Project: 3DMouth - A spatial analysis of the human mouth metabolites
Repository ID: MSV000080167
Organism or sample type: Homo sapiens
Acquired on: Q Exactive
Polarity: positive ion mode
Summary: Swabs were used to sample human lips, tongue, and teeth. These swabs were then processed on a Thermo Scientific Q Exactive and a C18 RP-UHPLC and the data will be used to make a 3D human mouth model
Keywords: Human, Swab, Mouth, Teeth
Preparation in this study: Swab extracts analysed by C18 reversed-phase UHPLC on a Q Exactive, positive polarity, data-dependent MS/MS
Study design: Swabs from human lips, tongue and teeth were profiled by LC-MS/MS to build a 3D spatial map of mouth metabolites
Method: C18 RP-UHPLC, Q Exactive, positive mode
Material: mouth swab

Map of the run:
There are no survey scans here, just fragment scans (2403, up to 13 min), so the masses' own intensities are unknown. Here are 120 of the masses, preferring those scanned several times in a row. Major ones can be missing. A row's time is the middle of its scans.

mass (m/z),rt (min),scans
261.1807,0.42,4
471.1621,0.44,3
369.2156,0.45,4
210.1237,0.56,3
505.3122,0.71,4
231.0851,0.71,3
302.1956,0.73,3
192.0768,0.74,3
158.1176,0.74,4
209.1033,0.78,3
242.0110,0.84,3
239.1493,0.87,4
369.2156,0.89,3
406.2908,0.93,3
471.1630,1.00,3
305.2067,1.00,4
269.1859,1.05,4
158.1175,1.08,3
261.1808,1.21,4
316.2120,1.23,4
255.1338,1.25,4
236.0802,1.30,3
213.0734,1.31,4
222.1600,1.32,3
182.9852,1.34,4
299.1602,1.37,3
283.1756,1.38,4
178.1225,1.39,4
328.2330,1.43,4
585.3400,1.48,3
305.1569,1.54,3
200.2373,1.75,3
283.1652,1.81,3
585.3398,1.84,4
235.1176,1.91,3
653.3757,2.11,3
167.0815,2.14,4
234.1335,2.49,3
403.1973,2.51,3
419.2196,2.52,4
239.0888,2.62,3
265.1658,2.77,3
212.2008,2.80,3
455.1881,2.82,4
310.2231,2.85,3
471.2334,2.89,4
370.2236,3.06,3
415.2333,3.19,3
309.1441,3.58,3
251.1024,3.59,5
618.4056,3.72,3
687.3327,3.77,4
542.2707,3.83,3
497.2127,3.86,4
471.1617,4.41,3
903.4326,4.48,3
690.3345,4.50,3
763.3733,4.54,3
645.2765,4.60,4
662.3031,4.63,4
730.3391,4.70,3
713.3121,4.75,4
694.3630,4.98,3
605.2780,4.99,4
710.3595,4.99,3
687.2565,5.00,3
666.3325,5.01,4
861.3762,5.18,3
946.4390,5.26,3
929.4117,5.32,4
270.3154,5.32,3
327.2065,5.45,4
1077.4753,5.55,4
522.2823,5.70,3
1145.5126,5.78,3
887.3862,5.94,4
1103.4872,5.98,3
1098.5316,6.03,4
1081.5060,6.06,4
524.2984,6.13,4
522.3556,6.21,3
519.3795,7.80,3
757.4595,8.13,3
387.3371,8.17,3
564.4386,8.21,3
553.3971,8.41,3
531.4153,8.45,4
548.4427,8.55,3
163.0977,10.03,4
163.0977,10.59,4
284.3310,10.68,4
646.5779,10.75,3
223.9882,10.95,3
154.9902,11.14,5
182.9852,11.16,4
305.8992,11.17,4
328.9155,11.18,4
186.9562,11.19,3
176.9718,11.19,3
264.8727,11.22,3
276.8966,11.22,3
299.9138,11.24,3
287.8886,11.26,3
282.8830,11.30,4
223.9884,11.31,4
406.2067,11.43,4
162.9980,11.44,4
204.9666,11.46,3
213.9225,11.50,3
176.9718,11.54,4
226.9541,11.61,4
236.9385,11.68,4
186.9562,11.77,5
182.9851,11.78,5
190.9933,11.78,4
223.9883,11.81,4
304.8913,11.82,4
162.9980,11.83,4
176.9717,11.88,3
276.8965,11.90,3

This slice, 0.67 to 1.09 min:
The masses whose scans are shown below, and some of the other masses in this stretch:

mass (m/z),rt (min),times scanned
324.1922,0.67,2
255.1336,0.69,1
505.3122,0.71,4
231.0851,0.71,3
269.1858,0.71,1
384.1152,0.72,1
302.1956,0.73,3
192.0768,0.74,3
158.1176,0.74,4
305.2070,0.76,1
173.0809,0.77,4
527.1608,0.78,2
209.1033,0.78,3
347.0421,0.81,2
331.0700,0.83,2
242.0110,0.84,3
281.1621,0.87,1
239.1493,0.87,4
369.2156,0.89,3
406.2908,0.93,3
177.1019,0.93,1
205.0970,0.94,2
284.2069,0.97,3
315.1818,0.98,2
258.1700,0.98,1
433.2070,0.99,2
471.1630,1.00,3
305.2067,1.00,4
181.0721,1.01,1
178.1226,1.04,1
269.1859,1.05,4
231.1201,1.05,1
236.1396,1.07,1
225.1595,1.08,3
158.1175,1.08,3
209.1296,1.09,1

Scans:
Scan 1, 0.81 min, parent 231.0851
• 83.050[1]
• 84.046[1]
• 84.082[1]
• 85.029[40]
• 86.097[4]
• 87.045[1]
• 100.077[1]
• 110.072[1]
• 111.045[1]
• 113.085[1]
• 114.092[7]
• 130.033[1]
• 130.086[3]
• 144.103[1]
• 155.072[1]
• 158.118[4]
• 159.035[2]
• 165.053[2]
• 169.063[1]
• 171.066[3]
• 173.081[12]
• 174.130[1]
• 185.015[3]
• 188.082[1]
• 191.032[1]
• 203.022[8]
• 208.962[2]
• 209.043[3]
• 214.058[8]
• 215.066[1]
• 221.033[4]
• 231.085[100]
Likely formula C9H12N4O2 ([M+Na]+, ion C9H12N4NaO2+). This scan alone may not settle the call.
Annotated peaks: m/z 231.085 C9H12N4NaO2+ precursor; m/z 214.058 C9H9N3NaO2+ loss of NH3; m/z 114.092 C6H12NO+; m/z 85.029 C4H5O2+

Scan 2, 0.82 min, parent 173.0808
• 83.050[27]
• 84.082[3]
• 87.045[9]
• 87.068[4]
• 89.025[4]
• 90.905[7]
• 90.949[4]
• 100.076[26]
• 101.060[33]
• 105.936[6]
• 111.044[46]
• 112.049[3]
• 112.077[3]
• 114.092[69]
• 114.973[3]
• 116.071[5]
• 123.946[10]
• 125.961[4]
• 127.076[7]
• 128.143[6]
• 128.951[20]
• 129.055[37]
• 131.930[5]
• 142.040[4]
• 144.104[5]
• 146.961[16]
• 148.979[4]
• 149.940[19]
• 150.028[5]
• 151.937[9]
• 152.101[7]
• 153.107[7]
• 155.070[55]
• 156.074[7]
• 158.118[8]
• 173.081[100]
Best ion formula, uncertain: C8H13O4+.
Annotated peaks: m/z 129.055 C6H9O3+ loss of C2H4O; m/z 127.076 C7H11O2+ loss of CH2O2; m/z 111.044 C6H7O2+ loss of C2H6O2; m/z 101.060 C5H9O2+ loss of C3H4O2; m/z 89.025 C3H5O3+ loss of C5H8O; m/z 87.045 C4H7O2+ loss of C4H6O2; m/z 83.050 C5H7O+ loss of C3H6O3

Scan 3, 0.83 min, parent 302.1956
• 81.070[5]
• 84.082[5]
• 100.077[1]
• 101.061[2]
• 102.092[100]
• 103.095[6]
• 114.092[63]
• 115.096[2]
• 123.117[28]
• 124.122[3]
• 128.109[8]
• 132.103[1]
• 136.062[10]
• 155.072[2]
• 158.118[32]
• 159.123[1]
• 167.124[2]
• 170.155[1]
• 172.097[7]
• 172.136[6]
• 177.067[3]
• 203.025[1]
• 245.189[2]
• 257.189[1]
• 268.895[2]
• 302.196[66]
[M+H]+ of C15H27NO5; best candidate, uncertain: CC1(C)CC(OC(=O)CCC(=O)O)CC(C)(C)N1CCO. This scan alone may not settle the call.
Annotated peaks: m/z 302.196 C15H28NO5+ precursor; m/z 172.097 C8H14NO3+; m/z 158.118 C8H16NO2+; m/z 136.062 C4H10NO4+; m/z 128.109 C7H14NO+; m/z 123.117 C9H15+; m/z 114.092 C6H12NO+; m/z 102.092 C5H12NO+; m/z 84.082 C5H10N+; m/z 81.070 C6H9+
Candidates for C15H27NO5 [M+H]+, with the chance of each: CC1(C)CC(OC(=O)CCC(=O)O)CC(C)(C)N1CCO, p=0.53; CC1(C)CC(O)CC(C)(C)N1CCOC(=O)CCC(=O)O, p=0.04; CCON1C(C)(C)CC(OC(=O)CCC(=O)O)CC1(C)C, p=0.03; CC(O)N1C(C)(C)CC(OC(=O)CCC(=O)O)CC1(C)C, p=0.03; not listed, p=0.37

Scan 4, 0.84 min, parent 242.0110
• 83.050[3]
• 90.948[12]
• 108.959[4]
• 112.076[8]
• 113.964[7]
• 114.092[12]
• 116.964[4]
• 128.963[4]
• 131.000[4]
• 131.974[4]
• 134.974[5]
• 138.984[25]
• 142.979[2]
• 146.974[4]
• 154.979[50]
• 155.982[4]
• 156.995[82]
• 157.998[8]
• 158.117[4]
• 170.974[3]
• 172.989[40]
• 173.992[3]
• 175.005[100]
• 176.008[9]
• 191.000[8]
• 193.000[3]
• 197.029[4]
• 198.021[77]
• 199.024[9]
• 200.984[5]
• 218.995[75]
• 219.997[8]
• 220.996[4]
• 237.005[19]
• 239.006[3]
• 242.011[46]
Likely iron adduct ion: FeC8H12NO4+.

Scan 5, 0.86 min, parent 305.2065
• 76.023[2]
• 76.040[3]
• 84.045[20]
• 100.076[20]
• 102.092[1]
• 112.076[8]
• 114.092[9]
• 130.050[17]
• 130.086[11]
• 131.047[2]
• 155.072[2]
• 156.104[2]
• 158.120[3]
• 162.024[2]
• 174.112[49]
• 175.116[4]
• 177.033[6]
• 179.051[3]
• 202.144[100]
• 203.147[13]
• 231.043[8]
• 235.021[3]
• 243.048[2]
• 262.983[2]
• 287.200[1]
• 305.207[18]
Formula candidates: C14H29N2O5+ 0.89. If right, neutral C14H28N2O5, [M+H]+. Under C14H29N2O5+: fragment formulas: 202.144 C10H20NO3+, 174.112 C8H16NO3+, 130.086 C6H12NO2+, 130.050 C5H8NO3+, 114.092 C6H12NO+, 112.076 C6H10NO+, 100.076 C5H10NO+, 84.045 C4H6NO+.

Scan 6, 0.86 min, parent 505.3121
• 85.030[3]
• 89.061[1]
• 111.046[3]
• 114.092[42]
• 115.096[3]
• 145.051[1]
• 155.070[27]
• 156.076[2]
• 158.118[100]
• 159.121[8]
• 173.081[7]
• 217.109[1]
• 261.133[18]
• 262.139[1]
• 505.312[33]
Best ion formula, uncertain: C24H45N2O9+.
Annotated peaks: m/z 505.312 C24H45N2O9+ precursor; m/z 261.133 C12H21O6+; m/z 158.118 C8H16NO2+; m/z 114.092 C6H12NO+

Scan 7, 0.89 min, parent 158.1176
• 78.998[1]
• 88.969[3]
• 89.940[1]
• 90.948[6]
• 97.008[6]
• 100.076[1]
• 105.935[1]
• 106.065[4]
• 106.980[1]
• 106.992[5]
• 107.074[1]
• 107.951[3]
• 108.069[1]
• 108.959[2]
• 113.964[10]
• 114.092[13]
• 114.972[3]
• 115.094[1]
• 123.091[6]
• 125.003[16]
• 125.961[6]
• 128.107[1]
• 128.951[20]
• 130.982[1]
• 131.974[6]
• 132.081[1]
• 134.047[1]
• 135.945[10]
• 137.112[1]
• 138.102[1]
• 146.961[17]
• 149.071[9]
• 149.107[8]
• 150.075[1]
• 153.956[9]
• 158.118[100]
Best ion formula, uncertain: C8H16NO2+. This scan alone may not settle the call.

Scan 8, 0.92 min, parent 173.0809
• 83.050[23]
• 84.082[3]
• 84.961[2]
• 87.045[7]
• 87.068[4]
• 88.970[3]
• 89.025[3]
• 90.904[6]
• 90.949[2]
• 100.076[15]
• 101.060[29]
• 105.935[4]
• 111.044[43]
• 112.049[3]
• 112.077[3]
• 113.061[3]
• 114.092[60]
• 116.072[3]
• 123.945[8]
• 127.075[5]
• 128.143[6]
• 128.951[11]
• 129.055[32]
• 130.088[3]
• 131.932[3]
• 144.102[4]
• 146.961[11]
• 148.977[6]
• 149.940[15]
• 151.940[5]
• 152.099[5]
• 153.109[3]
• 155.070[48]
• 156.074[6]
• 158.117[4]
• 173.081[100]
Best ion formula, uncertain: C8H13O4+.
Annotated peaks: m/z 129.055 C6H9O3+ loss of C2H4O; m/z 127.075 C7H11O2+ loss of CH2O2; m/z 113.061 C6H9O2+ loss of C2H4O2; m/z 111.044 C6H7O2+ loss of C2H6O2; m/z 101.060 C5H9O2+ loss of C3H4O2; m/z 89.025 C3H5O3+ loss of C5H8O; m/z 87.045 C4H7O2+ loss of C4H6O2; m/z 83.050 C5H7O+ loss of C3H6O3

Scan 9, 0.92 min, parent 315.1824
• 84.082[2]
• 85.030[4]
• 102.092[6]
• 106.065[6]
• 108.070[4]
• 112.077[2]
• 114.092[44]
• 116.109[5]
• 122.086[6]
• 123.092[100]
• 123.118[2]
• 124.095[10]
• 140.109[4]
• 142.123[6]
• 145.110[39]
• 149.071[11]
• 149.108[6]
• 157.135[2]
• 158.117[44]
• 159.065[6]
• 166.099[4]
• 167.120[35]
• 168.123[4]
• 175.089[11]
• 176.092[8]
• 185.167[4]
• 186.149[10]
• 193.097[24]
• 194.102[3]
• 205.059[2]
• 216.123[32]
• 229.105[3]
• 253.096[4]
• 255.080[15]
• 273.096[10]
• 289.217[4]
Fragments with one fitting formula: 123.092 C7H11N2+, 106.065 C7H8N+.

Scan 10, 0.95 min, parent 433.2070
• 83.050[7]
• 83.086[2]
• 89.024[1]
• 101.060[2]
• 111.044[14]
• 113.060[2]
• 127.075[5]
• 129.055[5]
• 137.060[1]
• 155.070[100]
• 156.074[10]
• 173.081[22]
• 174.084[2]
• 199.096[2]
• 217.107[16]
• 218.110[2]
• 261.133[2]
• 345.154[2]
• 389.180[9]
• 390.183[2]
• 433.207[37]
[M+H]+ of C20H32O10; best candidate, uncertain: 1,4,7,14,17,20-hexaoxacyclohexacosane-8,13,21,26-tetrone, O=C1CCCCC(=O)OCCOCCOC(=O)CCCCC(=O)OCCOCCO1. Class: Carboxylic acids and derivatives.
Annotated peaks: m/z 433.207 C20H33O10+ precursor; m/z 389.180 C18H29O9+ loss of C2H4O; m/z 217.107 C10H17O5+; m/z 129.055 C6H9O3+; m/z 127.075 C7H11O2+; m/z 111.044 C6H7O2+; m/z 83.050 C5H7O+
Candidates for C20H32O10 [M+H]+, with the chance of each: 1,4,7,14,17,20-hexaoxacyclohexacosane-8,13,21,26-tetrone, O=C1CCCCC(=O)OCCOCCOC(=O)CCCCC(=O)OCCOCCO1, p=0.67; not listed, p=0.33

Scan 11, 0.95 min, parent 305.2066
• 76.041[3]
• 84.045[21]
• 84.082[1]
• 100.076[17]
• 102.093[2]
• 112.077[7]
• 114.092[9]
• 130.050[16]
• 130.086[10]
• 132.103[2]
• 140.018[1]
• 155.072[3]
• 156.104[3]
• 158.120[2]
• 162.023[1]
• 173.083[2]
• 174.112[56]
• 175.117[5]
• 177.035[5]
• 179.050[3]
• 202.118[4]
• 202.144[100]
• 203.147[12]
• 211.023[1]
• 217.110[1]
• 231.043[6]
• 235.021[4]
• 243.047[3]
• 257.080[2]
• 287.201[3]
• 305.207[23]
Formula candidates: C14H29N2O5+ 0.55. If right, neutral C14H28N2O5, [M+H]+. Under C14H29N2O5+: assigned product ions: 202.144 C10H20NO3+, 174.112 C8H16NO3+, 130.086 C6H12NO2+, 130.050 C5H8NO3+, 114.092 C6H12NO+, 112.077 C6H10NO+, 100.076 C5H10NO+, 84.045 C4H6NO+.

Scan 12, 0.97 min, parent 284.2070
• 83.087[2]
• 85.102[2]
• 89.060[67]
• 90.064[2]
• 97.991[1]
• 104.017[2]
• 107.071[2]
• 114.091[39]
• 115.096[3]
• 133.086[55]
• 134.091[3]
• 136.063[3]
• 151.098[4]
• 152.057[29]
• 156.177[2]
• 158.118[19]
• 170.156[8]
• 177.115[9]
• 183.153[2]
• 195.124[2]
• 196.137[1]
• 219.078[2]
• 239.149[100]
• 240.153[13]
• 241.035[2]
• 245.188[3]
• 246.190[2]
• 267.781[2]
Best ion formula, uncertain: C12H30NO6+. Class: Organooxygen compounds. This scan alone may not settle the call.
Annotated peaks: m/z 239.149 C10H23O6+ loss of C2H7N; m/z 152.057 C4H10NO5+; m/z 133.086 C6H13O3+; m/z 89.060 C4H9O2+

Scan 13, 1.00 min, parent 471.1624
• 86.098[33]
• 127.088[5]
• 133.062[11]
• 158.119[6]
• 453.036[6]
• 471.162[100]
Fragments with one fitting formula: 158.119 C8H16NO2+, 86.098 C5H12N+. Possible markers: 86.098 (leucine or isoleucine immonium).

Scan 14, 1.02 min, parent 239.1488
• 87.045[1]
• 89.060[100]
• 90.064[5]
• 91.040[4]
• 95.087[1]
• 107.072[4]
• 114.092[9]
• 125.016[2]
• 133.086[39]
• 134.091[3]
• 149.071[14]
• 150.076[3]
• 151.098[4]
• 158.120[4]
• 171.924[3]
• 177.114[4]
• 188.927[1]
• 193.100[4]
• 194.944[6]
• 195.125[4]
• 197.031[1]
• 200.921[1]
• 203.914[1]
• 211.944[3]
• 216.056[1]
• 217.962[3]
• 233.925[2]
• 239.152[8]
[M+H]+ of C10H22O6; a weak lead is pentaethylene glycol, OCCOCCOCCOCCOCCO or something close to it. This scan alone may not settle the call.
Annotated peaks: m/z 239.152 C10H23O6+ precursor; m/z 133.086 C6H13O3+; m/z 107.072 C4H11O3+; m/z 89.060 C4H9O2+
Candidates for C10H22O6 [M+H]+, with the chance of each: pentaethylene glycol, OCCOCCOCCOCCOCCO, p=0.38; not listed, p=0.62

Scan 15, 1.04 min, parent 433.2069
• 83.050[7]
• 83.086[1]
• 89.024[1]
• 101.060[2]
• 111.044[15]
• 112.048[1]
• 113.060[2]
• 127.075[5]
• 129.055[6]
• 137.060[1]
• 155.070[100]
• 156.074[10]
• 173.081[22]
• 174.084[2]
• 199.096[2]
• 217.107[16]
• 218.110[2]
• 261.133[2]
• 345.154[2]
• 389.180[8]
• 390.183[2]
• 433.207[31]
[M+H]+ of C20H32O10; best candidate, uncertain: 1,4,7,14,17,20-hexaoxacyclohexacosane-8,13,21,26-tetrone, O=C1CCCCC(=O)OCCOCCOC(=O)CCCCC(=O)OCCOCCO1. Class: Carboxylic acids and derivatives.
Annotated peaks: m/z 433.207 C20H33O10+ precursor; m/z 389.180 C18H29O9+ loss of C2H4O; m/z 217.107 C10H17O5+; m/z 129.055 C6H9O3+; m/z 127.075 C7H11O2+; m/z 111.044 C6H7O2+; m/z 83.050 C5H7O+
Candidates for C20H32O10 [M+H]+, with the chance of each: 1,4,7,14,17,20-hexaoxacyclohexacosane-8,13,21,26-tetrone, O=C1CCCCC(=O)OCCOCCOC(=O)CCCCC(=O)OCCOCCO1, p=0.67; not listed, p=0.33

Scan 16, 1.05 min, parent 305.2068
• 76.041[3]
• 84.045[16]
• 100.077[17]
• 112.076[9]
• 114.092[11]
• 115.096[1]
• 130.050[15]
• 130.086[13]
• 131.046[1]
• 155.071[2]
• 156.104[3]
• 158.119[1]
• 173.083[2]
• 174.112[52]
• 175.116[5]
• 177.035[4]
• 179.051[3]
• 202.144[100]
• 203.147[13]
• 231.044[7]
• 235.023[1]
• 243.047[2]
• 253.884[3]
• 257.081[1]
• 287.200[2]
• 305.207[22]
Formula candidates: C14H29N2O5+ 0.49. Fragments with one fitting formula: 130.050 C5H8NO3+, 100.077 C5H10NO+, 84.045 C4H6NO+. Possible markers: 84.045 (glutamate or glutamine fragment).

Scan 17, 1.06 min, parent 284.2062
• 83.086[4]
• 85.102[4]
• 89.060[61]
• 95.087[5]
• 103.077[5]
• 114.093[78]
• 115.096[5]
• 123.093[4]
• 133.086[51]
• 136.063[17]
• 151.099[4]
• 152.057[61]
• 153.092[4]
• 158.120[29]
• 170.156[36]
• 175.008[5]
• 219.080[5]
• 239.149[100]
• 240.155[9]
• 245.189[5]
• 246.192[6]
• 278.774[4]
Best ion formula, uncertain: C12H30NO6+. This scan alone may not settle the call.
Annotated peaks: m/z 239.149 C10H23O6+ loss of C2H7N; m/z 153.092 C9H13O2+; m/z 152.057 C4H10NO5+; m/z 133.086 C6H13O3+; m/z 103.077 C5H11O2+; m/z 95.087 C7H11+; m/z 89.060 C4H9O2+; m/z 85.102 C6H13+

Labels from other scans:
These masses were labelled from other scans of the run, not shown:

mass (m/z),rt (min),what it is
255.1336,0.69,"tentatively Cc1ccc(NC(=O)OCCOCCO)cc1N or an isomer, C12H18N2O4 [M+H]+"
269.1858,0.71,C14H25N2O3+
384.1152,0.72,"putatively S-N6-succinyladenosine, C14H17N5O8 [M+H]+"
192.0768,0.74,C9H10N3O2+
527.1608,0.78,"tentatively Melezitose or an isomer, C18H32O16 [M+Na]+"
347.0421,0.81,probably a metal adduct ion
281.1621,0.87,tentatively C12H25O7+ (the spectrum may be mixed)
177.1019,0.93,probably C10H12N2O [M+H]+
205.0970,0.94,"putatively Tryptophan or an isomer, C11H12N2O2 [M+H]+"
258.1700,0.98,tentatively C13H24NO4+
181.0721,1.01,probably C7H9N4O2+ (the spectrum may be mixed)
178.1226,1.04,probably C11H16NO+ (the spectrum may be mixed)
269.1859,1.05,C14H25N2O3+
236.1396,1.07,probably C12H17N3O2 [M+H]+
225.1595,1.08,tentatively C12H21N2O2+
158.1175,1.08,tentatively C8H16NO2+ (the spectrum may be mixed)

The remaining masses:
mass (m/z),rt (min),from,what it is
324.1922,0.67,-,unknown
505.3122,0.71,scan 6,tentatively C24H45N2O9+
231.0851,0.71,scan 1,probably C9H12N4O2 [M+Na]+
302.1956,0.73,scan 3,"tentatively CC1(C)CC(OC(=O)CCC(=O)O)CC(C)(C)N1CCO, C15H27NO5 [M+H]+, usually a lab contaminant"
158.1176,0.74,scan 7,tentatively C8H16NO2+
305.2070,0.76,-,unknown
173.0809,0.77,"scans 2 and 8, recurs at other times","tentatively C8H13O4+ (perhaps background, or a peak's tail)"
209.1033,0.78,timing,probably [M+H]+ of the molecule that gives 231.0851 (C9H12N4O2)
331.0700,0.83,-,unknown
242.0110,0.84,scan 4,probably an iron adduct ion
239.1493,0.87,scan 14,"tentatively pentaethylene glycol or an isomer, C10H22O6 [M+H]+, usually a lab contaminant"
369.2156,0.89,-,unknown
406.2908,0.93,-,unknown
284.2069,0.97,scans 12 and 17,tentatively C12H30NO6+
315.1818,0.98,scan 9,unknown
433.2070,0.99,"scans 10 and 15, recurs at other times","tentatively 1,4,7,14,17,20-hexaoxacyclohexacosane-8,13,21,26-tetrone, C20H32O10 [M+H]+, usually a lab contaminant (perhaps background, or a peak's tail)"
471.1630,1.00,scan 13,unknown
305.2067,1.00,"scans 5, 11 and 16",unknown
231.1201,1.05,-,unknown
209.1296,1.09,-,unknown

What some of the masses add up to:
- At 0.71 min, 2 masses probably come from one molecule, C9H12N4O2: 231.0851 [M+Na]+ and 209.1033 [M+H]+.